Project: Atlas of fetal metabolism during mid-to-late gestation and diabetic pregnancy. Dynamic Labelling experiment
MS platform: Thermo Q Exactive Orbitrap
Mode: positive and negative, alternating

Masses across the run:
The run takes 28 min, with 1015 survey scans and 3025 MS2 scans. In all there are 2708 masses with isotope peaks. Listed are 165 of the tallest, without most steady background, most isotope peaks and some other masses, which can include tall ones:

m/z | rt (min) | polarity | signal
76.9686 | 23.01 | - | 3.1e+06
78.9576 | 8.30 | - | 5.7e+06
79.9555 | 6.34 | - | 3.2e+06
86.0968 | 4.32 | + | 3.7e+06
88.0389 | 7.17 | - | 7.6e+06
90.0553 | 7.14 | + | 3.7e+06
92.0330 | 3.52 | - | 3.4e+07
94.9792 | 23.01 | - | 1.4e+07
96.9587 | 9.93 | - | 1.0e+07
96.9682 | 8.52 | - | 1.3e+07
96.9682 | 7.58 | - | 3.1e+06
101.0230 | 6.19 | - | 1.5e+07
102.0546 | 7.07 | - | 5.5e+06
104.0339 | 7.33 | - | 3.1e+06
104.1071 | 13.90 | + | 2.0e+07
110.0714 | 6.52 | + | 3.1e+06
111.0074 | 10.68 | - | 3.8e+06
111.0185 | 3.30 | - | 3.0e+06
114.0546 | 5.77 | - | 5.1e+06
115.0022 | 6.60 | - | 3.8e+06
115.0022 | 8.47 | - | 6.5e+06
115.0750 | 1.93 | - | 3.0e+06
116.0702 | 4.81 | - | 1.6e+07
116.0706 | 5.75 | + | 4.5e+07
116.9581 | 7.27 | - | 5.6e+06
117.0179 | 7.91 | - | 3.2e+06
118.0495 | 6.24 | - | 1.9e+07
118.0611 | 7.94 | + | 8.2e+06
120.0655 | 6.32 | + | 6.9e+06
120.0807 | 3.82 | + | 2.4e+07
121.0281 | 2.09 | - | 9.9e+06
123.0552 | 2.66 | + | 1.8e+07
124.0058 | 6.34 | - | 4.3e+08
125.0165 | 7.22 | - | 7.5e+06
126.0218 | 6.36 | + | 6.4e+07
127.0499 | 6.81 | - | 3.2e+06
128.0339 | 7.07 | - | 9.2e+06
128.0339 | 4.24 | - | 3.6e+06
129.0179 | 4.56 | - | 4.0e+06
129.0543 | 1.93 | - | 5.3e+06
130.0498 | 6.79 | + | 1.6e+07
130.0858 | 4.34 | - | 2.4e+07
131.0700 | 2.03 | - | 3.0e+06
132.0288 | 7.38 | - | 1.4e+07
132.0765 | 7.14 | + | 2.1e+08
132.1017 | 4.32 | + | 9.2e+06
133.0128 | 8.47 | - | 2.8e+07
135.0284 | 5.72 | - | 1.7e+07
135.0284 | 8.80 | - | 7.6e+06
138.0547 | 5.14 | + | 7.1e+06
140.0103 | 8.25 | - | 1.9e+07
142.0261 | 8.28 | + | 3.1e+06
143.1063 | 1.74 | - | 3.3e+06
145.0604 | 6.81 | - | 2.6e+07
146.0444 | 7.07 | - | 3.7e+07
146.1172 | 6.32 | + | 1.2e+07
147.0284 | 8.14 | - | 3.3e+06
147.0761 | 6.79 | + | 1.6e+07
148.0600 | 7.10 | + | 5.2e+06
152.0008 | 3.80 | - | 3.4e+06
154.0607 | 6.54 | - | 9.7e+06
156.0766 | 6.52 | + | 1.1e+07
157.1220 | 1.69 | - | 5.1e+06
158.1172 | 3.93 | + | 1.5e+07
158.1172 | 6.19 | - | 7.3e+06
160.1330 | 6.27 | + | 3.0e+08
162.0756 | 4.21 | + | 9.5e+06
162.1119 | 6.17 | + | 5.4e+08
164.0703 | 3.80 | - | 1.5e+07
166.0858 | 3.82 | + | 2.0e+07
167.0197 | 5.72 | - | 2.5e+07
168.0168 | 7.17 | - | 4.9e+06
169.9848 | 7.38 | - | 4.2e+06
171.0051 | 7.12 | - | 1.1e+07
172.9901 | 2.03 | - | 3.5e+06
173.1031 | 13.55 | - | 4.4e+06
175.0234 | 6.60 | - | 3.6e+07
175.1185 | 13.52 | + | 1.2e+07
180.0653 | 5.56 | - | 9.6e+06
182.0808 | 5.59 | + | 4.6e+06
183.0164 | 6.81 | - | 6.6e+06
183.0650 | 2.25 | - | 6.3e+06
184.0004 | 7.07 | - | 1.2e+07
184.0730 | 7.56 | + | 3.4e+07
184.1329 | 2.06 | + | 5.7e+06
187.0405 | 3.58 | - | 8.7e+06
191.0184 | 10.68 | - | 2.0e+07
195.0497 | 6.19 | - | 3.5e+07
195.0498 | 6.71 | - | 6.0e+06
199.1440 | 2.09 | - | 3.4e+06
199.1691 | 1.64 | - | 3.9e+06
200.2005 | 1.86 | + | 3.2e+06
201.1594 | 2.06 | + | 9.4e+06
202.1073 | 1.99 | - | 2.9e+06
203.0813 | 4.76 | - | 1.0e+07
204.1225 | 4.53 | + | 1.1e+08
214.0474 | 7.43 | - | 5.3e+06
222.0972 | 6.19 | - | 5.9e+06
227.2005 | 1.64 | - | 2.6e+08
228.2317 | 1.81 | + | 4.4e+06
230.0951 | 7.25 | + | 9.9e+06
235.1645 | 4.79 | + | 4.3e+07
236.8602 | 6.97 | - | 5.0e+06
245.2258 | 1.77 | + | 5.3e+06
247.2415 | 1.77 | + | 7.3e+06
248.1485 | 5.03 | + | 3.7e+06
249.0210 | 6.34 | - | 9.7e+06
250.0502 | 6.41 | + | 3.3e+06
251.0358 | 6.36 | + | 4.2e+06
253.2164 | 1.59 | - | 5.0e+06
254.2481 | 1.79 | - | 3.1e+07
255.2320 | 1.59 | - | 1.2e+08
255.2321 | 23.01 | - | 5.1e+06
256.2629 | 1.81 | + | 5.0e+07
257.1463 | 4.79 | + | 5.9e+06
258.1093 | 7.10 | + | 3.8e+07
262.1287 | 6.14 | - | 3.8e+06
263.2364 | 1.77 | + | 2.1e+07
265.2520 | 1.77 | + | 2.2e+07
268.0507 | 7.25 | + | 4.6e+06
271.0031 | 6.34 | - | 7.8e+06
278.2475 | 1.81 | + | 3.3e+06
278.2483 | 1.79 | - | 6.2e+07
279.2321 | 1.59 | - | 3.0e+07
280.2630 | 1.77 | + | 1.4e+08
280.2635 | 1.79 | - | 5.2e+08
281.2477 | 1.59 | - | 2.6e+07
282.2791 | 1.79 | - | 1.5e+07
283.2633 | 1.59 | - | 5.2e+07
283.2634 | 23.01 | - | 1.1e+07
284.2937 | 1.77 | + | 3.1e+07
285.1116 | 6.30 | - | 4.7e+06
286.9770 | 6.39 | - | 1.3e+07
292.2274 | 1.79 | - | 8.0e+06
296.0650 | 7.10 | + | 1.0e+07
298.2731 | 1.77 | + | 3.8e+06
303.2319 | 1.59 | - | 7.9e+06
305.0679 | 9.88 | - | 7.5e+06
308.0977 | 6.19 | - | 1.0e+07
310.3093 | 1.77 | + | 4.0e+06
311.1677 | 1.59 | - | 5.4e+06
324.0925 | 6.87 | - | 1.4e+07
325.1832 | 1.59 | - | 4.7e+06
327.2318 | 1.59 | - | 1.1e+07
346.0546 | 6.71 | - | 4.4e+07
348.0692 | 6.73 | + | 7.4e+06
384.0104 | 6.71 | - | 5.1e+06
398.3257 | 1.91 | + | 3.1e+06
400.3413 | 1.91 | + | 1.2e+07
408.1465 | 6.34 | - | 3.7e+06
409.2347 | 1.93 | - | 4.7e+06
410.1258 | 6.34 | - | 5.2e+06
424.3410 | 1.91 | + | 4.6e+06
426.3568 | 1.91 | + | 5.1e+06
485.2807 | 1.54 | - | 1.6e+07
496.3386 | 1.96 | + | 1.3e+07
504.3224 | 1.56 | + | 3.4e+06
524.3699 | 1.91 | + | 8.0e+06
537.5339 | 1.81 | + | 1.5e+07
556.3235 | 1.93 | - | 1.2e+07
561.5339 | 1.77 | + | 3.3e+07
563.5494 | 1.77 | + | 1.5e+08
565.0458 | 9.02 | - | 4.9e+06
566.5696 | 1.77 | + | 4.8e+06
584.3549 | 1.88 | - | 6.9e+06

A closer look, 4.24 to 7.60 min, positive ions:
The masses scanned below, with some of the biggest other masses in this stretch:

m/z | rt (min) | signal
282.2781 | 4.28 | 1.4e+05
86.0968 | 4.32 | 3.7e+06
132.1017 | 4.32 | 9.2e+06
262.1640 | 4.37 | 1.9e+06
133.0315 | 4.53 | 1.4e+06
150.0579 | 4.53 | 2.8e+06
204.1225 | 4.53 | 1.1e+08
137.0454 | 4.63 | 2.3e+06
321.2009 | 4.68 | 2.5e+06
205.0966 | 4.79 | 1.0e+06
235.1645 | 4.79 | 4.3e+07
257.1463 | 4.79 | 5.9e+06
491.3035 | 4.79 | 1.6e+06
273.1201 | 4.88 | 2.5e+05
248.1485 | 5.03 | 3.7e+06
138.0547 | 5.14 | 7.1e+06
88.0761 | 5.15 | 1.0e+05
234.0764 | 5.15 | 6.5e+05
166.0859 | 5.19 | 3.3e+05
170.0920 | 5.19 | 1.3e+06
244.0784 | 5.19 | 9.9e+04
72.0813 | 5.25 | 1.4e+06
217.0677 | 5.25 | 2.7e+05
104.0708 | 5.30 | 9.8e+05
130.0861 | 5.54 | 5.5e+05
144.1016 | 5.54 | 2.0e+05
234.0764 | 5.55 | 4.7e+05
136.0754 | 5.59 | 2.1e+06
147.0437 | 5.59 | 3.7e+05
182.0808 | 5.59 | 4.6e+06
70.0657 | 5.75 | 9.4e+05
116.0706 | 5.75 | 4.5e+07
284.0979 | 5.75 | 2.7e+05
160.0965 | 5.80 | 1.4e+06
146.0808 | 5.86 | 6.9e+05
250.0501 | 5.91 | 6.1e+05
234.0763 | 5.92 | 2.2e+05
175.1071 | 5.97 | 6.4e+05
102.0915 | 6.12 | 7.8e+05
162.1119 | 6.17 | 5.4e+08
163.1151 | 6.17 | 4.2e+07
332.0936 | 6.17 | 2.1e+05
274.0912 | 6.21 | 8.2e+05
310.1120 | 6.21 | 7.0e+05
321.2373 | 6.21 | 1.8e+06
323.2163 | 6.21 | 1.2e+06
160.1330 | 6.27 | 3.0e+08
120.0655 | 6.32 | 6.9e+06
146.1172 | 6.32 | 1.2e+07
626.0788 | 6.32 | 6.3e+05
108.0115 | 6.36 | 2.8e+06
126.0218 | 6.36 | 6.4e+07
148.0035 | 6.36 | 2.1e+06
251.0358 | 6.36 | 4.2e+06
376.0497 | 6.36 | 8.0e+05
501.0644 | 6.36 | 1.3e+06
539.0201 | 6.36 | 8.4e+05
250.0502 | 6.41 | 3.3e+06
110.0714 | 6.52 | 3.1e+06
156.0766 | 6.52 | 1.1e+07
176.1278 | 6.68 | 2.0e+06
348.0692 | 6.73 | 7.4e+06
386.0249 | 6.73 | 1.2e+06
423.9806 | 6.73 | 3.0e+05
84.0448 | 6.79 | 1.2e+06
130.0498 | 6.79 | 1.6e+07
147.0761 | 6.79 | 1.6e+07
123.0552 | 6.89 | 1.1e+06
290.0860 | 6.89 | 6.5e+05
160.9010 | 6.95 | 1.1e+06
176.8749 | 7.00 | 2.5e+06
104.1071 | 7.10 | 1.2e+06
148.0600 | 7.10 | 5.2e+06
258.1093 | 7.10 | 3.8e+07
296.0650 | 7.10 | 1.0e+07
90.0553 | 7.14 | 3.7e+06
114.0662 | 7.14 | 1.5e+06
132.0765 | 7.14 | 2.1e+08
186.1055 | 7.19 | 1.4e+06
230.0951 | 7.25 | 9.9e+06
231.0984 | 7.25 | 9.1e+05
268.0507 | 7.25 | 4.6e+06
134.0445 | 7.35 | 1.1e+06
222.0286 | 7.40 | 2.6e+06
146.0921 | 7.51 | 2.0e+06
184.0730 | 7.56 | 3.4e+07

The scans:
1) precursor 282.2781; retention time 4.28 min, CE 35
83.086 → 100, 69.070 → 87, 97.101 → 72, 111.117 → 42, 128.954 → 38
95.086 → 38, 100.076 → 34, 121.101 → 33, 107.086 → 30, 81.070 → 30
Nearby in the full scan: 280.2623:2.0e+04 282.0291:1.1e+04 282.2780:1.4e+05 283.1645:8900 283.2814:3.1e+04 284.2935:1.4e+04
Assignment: C18H36NO+; most likely C18H35NO as [M+H]+. No structure assigned.
Annotated peaks:
121.101: C9H13+
111.117: C8H15+
107.086: C8H11+
100.076: C5H10NO+
97.101: C7H13+
95.086: C7H11+
83.086: C6H11+
81.070: C6H9+
69.070: C5H9+

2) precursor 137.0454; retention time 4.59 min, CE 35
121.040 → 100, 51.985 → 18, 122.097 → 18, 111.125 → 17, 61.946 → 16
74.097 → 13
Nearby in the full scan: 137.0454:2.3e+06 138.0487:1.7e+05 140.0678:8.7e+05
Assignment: Ion formula probably C5H5N4O+. Some main peaks are unassigned, so the spectrum may be mixed.

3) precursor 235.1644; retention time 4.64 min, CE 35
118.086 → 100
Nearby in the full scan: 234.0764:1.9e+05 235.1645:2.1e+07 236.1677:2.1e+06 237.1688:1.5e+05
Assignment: Composition C10H23N2O4+; not identified further. This ion alone may not settle the call.
Annotated peaks:
118.086: C5H12NO2+

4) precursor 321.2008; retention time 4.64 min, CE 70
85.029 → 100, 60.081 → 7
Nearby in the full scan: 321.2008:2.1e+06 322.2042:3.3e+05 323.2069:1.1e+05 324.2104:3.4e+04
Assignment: Ion C14H29N2O6+; neutral C14H28N2O6, RDBE 2; structure open.
Annotated peaks:
85.029: C4H5O2+
60.081: C3H10N+

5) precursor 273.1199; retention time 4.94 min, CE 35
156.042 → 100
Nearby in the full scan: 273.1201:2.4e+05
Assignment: This mass peaks at the same time as that of scan 3, and together they fit one molecule, C10H22N2O4, as [M+H]+ there and [M+K]+ here. Going by this scan only: Ion formula probably C13H18N2NaO3+. A better scan would help confirm this.
Annotated peaks:
156.042: C8H7NNaO+

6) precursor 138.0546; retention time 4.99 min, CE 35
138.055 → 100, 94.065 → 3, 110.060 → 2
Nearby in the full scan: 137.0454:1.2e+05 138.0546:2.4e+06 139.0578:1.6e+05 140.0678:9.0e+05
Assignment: Composition C7H8NO2+; not identified further. A better scan would help confirm this.
Annotated peaks:
138.055: C7H8NO2+ (precursor)
110.060: C6H8NO+
94.065: C6H8N+

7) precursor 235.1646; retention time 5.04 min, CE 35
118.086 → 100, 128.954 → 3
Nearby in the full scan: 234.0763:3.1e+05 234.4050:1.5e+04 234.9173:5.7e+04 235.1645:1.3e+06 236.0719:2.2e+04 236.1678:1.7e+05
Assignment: Composition C10H23N2O4+; not identified further.
Annotated peaks:
118.086: C5H12NO2+

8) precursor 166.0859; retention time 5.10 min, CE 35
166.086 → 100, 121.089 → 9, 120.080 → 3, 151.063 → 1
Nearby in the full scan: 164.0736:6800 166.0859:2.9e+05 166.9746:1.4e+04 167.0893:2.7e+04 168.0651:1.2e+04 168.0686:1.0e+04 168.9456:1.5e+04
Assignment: C9H12NO2+; most likely C9H11NO2 as [M+H]+. No structure assigned. Likely class: Pyridines and derivatives.
Annotated peaks:
166.086: C9H12NO2+ (precursor)
151.063: C8H9NO2+•
121.089: C8H11N+•
120.080: C8H10N+
Ranked candidates for C9H11NO2 [M+H]+:
CC1=CC(=NO)C(C)=C(C)C1=O, p=0.19
2-methyl-2-pyridin-4-ylpropanoic acid, CC(C)(C(=O)O)c1ccncc1, p=0.03
CC1=C(N2C=CCC2)C(=O)OC1 (in silico), p=0.03
something else, p=0.75

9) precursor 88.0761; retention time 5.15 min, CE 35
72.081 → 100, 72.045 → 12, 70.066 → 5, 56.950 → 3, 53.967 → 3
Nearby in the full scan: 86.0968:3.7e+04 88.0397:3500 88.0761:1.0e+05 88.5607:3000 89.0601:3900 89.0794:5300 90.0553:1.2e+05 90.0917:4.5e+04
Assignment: By mass alone: 72.081 C4H10N+, 72.045 C3H6NO+, 70.066 C4H8N+. No confident formula. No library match.

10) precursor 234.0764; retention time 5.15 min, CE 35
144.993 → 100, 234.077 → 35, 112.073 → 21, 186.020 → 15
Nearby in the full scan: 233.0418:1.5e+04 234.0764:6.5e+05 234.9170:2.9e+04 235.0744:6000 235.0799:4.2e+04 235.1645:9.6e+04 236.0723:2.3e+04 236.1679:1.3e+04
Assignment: Tentatively C[N+](C)(CCO)CCCS(=O)(=O)[O-] (C7H17NO4S, [M+Na]+). Likely class: Organic sulfonic acids and derivatives.
Annotated peaks:
234.077: C7H17NNaO4S+ (precursor)
144.993: C3H6NaO3S+
112.073: C4H11NNaO+
Ranked candidates for C7H17NO4S [M+Na]+:
C[N+](C)(CCO)CCCS(=O)(=O)[O-], p=0.53
something else, p=0.47

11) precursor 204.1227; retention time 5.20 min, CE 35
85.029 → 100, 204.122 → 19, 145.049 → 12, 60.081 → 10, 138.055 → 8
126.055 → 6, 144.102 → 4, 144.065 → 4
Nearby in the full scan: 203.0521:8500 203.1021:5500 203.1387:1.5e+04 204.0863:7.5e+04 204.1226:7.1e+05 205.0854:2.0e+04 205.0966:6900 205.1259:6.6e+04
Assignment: [M]+ of C9H18NO4; a weak lead is Acetylcarnitine, CC(=O)OC(CC(=O)O)C[N+](C)(C)C or something close to it. Likely class: Fatty Acyls.
Annotated peaks:
204.122: C9H18NO4+ (precursor)
145.049: C6H9O4+
144.102: C7H14NO2+
138.055: C7H8NO2+
126.055: C6H8NO2+
85.029: C4H5O2+
60.081: C3H10N+

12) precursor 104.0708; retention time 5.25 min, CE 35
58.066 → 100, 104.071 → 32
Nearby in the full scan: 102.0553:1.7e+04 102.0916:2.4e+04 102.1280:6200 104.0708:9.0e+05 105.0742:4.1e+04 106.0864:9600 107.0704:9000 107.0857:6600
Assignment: C4H10NO2+; most likely C4H9NO2 as [M+H]+. No structure assigned. A better scan would help confirm this.
Annotated peaks:
104.071: C4H10NO2+ (precursor)
58.066: C3H8N+
Ranked candidates for C4H9NO2 [M+H]+:
2-aminobutyric acid, CCC(N)C(=O)O, p=0.07
3-aminoisobutanoic acid, CC(CN)C(=O)O, p=0.05
N-Methyl-alanine, CNC(C)C(=O)O, p=0.03
something else, p=0.85

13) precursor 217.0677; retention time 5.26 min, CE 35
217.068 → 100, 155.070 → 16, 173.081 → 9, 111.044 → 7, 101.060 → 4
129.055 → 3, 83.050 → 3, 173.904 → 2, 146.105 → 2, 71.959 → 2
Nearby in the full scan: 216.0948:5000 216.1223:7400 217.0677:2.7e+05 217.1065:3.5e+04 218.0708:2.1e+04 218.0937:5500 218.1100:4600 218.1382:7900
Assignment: Ion formula probably C7H14NaO6+. The call may need more than this one scan.

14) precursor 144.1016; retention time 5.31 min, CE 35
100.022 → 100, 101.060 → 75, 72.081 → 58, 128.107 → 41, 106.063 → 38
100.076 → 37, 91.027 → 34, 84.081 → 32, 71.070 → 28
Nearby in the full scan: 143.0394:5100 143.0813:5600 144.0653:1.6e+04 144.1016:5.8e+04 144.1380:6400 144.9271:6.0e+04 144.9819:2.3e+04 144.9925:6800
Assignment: Composition C7H14NO2+; not identified further.

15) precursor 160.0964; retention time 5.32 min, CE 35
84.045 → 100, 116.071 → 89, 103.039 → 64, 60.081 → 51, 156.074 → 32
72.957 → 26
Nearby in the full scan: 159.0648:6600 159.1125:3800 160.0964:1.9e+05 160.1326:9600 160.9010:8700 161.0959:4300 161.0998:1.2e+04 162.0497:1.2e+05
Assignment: C7H14NO3+; most likely C7H13NO3 as [M+H]+. No structure assigned.
Annotated peaks:
116.071: C5H10NO2+
103.039: C4H7O3+
84.045: C4H6NO+
60.081: C3H10N+

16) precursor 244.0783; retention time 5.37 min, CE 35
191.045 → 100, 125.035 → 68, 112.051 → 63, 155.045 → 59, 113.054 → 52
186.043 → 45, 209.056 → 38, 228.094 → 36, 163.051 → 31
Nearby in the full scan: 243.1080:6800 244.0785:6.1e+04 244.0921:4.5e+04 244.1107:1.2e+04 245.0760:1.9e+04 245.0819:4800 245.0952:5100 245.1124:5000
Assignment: Ion formula probably C8H15NNaO6+. This ion alone may not settle the call. Some main peaks are unassigned, so the spectrum may be mixed.

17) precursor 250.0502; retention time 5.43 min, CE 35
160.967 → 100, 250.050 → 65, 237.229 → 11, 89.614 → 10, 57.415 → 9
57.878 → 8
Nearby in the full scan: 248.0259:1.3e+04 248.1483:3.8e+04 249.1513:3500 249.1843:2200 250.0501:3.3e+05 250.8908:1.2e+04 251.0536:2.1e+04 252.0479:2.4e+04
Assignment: Composition C7H17KNO4S+; not identified further. This ion alone may not settle the call.
Annotated peaks:
250.050: C7H17KNO4S+ (precursor)
160.967: C3H6KO3S+

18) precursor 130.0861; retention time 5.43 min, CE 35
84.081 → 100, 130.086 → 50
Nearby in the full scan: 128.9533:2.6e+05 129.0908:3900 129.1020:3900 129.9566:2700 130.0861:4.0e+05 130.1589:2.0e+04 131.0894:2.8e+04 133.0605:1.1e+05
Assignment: C6H12NO2+; most likely C6H11NO2 as [M+H]+. No structure assigned.
Annotated peaks:
130.086: C6H12NO2+ (precursor)
84.081: C5H10N+
Ranked candidates for C6H11NO2 [M+H]+:
cycloleucine, NC1(C(=O)O)CCCC1, p=0.11
something else, p=0.89

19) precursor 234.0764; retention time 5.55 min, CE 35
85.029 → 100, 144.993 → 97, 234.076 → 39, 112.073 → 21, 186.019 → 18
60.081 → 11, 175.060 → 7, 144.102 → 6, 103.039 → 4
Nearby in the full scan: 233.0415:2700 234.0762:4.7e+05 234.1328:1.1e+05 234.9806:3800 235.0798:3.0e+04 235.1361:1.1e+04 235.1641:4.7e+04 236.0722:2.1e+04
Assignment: C7H17NNaO4S+; most likely C7H17NO4S as [M+Na]+. No structure assigned. Likely class: Organic sulfonic acids and derivatives.
Annotated peaks:
234.076: C7H17NNaO4S+ (precursor)
144.993: C3H6NaO3S+
144.102: C7H14NO2+
112.073: C4H11NNaO+
85.029: C4H5O2+
60.081: C3H10N+
Ranked candidates for C7H17NO4S [M+Na]+:
C[N+](C)(CCO)CCCS(=O)(=O)[O-], p=0.33
something else, p=0.67

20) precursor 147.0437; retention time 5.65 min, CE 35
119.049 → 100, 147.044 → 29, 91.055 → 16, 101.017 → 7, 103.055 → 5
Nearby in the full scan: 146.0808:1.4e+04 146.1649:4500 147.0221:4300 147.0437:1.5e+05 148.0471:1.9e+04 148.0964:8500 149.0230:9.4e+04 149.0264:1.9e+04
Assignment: Composition C9H7O2+; not identified further.
Annotated peaks:
147.044: C9H7O2+ (precursor)
119.049: C8H7O+
103.055: C8H7+
91.055: C7H7+

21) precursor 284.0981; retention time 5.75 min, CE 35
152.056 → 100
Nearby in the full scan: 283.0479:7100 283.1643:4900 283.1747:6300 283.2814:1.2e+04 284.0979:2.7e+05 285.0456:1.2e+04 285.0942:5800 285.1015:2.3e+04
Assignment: [M+H]+ of C10H13N5O5; a weak lead is Guanosine, Nc1nc2c(ncn2C2OC(CO)C(O)C2O)c(=O)[nH]1 or something close to it. Likely class: Purine nucleosides.
Annotated peaks:
152.056: C5H6N5O+
Ranked candidates for C10H13N5O5 [M+H]+:
Guanosine, Nc1nc2c(ncn2C2OC(CO)C(O)C2O)c(=O)[nH]1, p=0.21
something else, p=0.79

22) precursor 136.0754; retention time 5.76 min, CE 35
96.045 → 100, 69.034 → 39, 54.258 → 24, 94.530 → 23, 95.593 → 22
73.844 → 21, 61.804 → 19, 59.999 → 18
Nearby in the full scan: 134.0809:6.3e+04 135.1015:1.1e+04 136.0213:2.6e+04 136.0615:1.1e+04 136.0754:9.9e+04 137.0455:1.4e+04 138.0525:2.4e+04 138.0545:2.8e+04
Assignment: Ion formula probably C8H10NO+. Possibly formed in the source.
Annotated peaks:
96.045: C5H6NO+
69.034: C4H5O+

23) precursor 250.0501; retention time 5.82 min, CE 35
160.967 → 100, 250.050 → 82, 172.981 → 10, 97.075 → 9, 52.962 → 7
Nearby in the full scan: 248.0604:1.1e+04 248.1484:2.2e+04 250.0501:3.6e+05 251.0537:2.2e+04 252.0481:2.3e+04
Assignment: Reads as inorganic or metal-containing ion.

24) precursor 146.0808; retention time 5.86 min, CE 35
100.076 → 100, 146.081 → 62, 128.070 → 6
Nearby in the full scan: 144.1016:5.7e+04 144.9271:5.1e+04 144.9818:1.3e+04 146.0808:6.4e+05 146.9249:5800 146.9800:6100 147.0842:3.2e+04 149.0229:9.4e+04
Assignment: C6H12NO3+; most likely C6H11NO3 as [M+H]+. No structure assigned. Likely class: Carboxylic acids and derivatives.
Annotated peaks:
146.081: C6H12NO3+ (precursor)
128.070: C6H10NO2+
100.076: C5H10NO+
Ranked candidates for C6H11NO3 [M+H]+:
O=C(O)C1CCC(O)CN1, p=0.19
CN1CC(O)CC1C(=O)O, p=0.07
something else, p=0.74

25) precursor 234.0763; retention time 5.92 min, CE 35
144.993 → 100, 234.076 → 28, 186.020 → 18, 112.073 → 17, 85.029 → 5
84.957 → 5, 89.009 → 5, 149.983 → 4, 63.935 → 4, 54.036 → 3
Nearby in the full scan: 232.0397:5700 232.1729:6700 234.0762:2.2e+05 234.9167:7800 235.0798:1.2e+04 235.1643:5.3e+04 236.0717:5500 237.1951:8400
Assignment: Tentatively C[N+](C)(CCO)CCCS(=O)(=O)[O-] (C7H17NO4S, [M+Na]+). Likely class: Organic sulfonic acids and derivatives.
Annotated peaks:
234.076: C7H17NNaO4S+ (precursor)
149.983: CH5NNaO4S+
144.993: C3H6NaO3S+
112.073: C4H11NNaO+
85.029: C4H5O2+
Ranked candidates for C7H17NO4S [M+Na]+:
C[N+](C)(CCO)CCCS(=O)(=O)[O-], p=0.51
something else, p=0.49

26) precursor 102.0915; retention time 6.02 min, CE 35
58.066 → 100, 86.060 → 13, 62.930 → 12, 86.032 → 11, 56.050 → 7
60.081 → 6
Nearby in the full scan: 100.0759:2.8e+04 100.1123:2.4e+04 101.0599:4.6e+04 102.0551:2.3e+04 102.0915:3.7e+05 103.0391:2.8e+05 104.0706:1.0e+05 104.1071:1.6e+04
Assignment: Ion formula probably C5H12NO+.
Annotated peaks:
86.060: C4H8NO+
60.081: C3H10N+
58.066: C3H8N+
56.050: C3H6N+

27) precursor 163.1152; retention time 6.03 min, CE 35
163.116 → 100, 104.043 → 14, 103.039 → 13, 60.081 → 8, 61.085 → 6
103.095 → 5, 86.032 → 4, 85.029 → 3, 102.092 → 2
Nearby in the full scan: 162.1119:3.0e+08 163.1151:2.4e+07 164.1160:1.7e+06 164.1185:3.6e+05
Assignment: Composition C7H16NO3+; not identified further. The selected precursor is its M+1 isotope peak.

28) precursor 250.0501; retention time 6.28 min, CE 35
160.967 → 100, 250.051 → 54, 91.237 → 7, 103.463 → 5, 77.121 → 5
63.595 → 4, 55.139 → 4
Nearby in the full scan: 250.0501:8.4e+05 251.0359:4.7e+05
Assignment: Composition C7H17KNO4S+; not identified further. This ion alone may not settle the call.
Annotated peaks:
250.051: C7H17KNO4S+ (precursor)
160.967: C3H6KO3S+

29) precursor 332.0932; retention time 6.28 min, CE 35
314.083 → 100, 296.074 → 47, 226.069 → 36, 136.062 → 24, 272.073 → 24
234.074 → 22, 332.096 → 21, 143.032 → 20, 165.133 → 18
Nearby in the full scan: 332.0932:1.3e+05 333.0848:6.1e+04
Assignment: Composition C11H19NNaO9+; not identified further. Likely class: Organooxygen compounds.
Annotated peaks:
332.096: C11H19NNaO9+ (precursor)
272.073: C9H15NNaO7+
226.069: C8H13NNaO5+
143.032: C4H8NaO4+

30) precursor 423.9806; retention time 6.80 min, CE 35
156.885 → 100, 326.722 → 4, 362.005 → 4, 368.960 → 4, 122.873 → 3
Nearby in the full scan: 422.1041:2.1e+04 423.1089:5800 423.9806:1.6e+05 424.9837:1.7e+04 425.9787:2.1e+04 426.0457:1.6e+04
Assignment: Reads as inorganic or metal-containing ion.

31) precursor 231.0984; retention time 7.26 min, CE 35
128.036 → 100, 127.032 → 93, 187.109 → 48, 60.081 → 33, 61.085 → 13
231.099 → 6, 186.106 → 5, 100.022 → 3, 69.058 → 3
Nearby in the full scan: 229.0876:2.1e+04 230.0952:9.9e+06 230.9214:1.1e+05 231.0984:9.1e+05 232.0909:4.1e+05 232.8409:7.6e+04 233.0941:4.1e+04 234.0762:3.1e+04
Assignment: Composition C9H16N3O2S+; not identified further. The selected precursor is its M+1 isotope peak.

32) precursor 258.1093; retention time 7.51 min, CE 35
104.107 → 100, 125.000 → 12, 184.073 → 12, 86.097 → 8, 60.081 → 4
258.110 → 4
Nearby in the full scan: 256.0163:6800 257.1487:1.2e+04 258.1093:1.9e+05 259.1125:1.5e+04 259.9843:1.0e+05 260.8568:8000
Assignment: Level 2: Glycero-3-phosphocholine | C8H20NO6P | [M+H]+ | C[N+](C)(C)CCOP(=O)([O-])OCC(O)CO. Belongs to Glycerophospholipids.
Annotated peaks:
258.110: C8H21NO6P+ (precursor)
184.073: C5H15NO4P+
125.000: C2H6O4P+
104.107: C5H14NO+
86.097: C5H12N+
60.081: C3H10N+

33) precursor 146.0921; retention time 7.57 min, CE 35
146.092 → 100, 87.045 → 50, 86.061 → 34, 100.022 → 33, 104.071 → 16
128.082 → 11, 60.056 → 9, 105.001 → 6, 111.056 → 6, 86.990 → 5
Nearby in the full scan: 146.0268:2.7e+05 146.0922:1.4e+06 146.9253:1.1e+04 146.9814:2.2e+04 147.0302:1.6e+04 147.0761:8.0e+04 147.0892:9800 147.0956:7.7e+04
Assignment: C5H12N3O2+; most likely C5H11N3O2 as [M+H]+. No structure assigned. Likely class: Carboxylic acids and derivatives.
Annotated peaks:
146.092: C5H12N3O2+ (precursor)
128.082: C5H10N3O+
111.056: C5H7N2O+
104.071: C4H10NO2+
87.045: C4H7O2+
86.061: C4H8NO+

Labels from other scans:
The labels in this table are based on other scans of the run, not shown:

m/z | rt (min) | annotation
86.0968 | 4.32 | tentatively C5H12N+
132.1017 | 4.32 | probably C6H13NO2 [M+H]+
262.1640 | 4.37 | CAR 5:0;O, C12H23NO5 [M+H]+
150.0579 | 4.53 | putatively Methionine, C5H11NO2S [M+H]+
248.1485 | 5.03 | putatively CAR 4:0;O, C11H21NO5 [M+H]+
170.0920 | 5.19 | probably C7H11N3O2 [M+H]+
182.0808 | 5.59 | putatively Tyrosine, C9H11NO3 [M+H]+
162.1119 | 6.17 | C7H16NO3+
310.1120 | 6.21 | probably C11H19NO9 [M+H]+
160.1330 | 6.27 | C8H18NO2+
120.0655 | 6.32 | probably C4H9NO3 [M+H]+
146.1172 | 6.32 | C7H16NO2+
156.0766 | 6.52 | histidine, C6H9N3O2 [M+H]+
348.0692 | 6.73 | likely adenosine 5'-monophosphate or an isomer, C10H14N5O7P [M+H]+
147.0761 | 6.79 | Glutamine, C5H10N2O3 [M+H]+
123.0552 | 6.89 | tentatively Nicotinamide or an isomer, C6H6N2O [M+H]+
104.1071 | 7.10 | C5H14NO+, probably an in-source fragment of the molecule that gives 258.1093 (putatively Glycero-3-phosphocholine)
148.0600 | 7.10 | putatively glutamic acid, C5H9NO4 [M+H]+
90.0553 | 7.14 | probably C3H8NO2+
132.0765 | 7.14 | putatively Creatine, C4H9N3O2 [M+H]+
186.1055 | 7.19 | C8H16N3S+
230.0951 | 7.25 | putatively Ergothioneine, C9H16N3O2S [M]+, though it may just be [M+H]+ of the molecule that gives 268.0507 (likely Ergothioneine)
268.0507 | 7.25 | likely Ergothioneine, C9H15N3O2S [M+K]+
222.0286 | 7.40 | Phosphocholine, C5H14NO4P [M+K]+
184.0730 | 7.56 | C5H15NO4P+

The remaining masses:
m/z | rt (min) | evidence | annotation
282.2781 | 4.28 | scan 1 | probably C18H35NO [M+H]+
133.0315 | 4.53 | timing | probably [M+H-NH3]+ of the molecule that gives 150.0579 (putatively Methionine)
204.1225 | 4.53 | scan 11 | tentatively Acetylcarnitine or an isomer, C9H18NO4 [M]+
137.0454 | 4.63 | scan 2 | tentatively C5H5N4O+ (the spectrum may be mixed)
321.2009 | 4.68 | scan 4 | C14H29N2O6+
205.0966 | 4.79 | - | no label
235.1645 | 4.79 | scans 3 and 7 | probably C10H23N2O4+, which with 257.1463 and 491.3035 fits [M+H]+ of C10H22N2O4
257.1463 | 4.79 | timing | probably [M+Na]+ of the molecule that gives 235.1645 (C10H22N2O4)
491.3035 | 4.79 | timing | probably [2M+Na]+ of the molecule that gives 235.1645 (C10H22N2O4)
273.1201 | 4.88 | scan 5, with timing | tentatively C13H18N2NaO3+, though it may just be [M+K]+ of the molecule that gives 235.1645 (C10H22N2O4)
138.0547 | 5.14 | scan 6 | probably C7H8NO2+
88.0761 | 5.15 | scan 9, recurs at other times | no label (perhaps background, or a peak's tail)
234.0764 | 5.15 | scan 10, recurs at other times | tentatively C[N+](C)(CCO)CCCS(=O)(=O)[O-], C7H17NO4S [M+Na]+, usually a lab contaminant (perhaps background, or a peak's tail)
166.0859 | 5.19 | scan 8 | probably C9H11NO2 [M+H]+
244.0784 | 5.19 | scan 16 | tentatively C8H15NNaO6+ (the spectrum may be mixed)
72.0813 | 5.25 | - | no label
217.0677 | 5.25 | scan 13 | tentatively C7H14NaO6+
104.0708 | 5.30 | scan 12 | probably C4H9NO2 [M+H]+
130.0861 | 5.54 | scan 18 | probably C6H11NO2 [M+H]+
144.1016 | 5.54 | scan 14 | probably C7H14NO2+
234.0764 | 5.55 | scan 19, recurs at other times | probably C7H17NO4S [M+Na]+ (perhaps background, or a peak's tail)
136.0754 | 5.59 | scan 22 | tentatively C8H10NO+
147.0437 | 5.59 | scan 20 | C9H7O2+
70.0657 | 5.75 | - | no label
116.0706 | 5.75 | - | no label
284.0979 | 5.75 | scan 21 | tentatively Guanosine or an isomer, C10H13N5O5 [M+H]+
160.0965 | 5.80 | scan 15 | probably C7H13NO3 [M+H]+
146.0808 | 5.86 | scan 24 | probably C6H11NO3 [M+H]+
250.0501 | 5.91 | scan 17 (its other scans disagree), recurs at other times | probably C7H17KNO4S+ (perhaps background, or a peak's tail)
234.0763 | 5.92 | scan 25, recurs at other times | tentatively C[N+](C)(CCO)CCCS(=O)(=O)[O-], C7H17NO4S [M+Na]+, usually a lab contaminant (perhaps background, or a peak's tail)
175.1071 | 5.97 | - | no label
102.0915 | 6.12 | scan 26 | tentatively C5H12NO+
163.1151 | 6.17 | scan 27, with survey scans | probably an isotope peak of 162.1119
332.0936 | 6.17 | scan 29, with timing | probably [M+Na]+ of the molecule that gives 310.1120 (C11H19NO9)
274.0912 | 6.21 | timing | probably [M+H-2H2O]+ of the molecule that gives 310.1120 (C11H19NO9)
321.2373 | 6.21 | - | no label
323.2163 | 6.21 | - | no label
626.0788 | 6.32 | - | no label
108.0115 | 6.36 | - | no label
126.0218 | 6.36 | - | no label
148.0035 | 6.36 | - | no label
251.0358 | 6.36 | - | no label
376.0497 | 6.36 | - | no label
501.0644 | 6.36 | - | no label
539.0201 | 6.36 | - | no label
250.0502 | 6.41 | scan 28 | probably C7H17KNO4S+
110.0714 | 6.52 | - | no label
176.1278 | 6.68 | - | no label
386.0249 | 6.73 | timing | probably [M+K]+ of the molecule that gives 348.0692 (likely adenosine 5'-monophosphate or an isomer)
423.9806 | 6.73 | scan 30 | probably an inorganic or metal-containing ion
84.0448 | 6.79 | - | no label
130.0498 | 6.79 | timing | probably [M+H-NH3]+ of the molecule that gives 147.0761 (Glutamine)
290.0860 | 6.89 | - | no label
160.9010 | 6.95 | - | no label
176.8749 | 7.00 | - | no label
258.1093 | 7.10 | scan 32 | putatively Glycero-3-phosphocholine, C8H20NO6P [M+H]+
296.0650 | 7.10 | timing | probably [M+K]+ of the molecule that gives 258.1093 (putatively Glycero-3-phosphocholine)
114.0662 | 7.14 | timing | probably [M+H-H2O]+ of the molecule that gives 132.0765 (putatively Creatine)
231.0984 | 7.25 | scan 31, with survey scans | probably an isotope peak of 230.0951
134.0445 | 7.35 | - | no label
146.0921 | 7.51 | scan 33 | probably C5H11N3O2 [M+H]+

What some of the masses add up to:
- At 4.53 min, 2 masses probably come from one molecule, putatively Methionine (C5H11NO2S): 150.0579 [M+H]+ and 133.0315 [M+H-NH3]+.
- At 4.79 min, 3 masses probably come from one molecule, C10H22N2O4: 235.1645 [M+H]+, 257.1463 [M+Na]+ and 491.3035 [2M+Na]+.
- At 6.21 min, 3 masses probably come from one molecule, C11H19NO9: 310.1120 [M+H]+, 332.0936 [M+Na]+ and 274.0912 [M+H-2H2O]+.
- At 6.73 min, 2 masses probably come from one molecule, likely adenosine 5'-monophosphate or an isomer (C10H14N5O7P): 348.0692 [M+H]+ and 386.0249 [M+K]+.
- At 6.79 min, 2 masses probably come from one molecule, Glutamine (C5H10N2O3): 147.0761 [M+H]+ and 130.0498 [M+H-NH3]+.
- At 7.10 min, 3 masses probably come from one molecule, putatively Glycero-3-phosphocholine (C8H20NO6P): 258.1093 [M+H]+, 296.0650 [M+K]+ and 104.1071 fragment.
- At 7.14 min, 2 masses probably come from one molecule, putatively Creatine (C4H9N3O2): 132.0765 [M+H]+ and 114.0662 [M+H-H2O]+.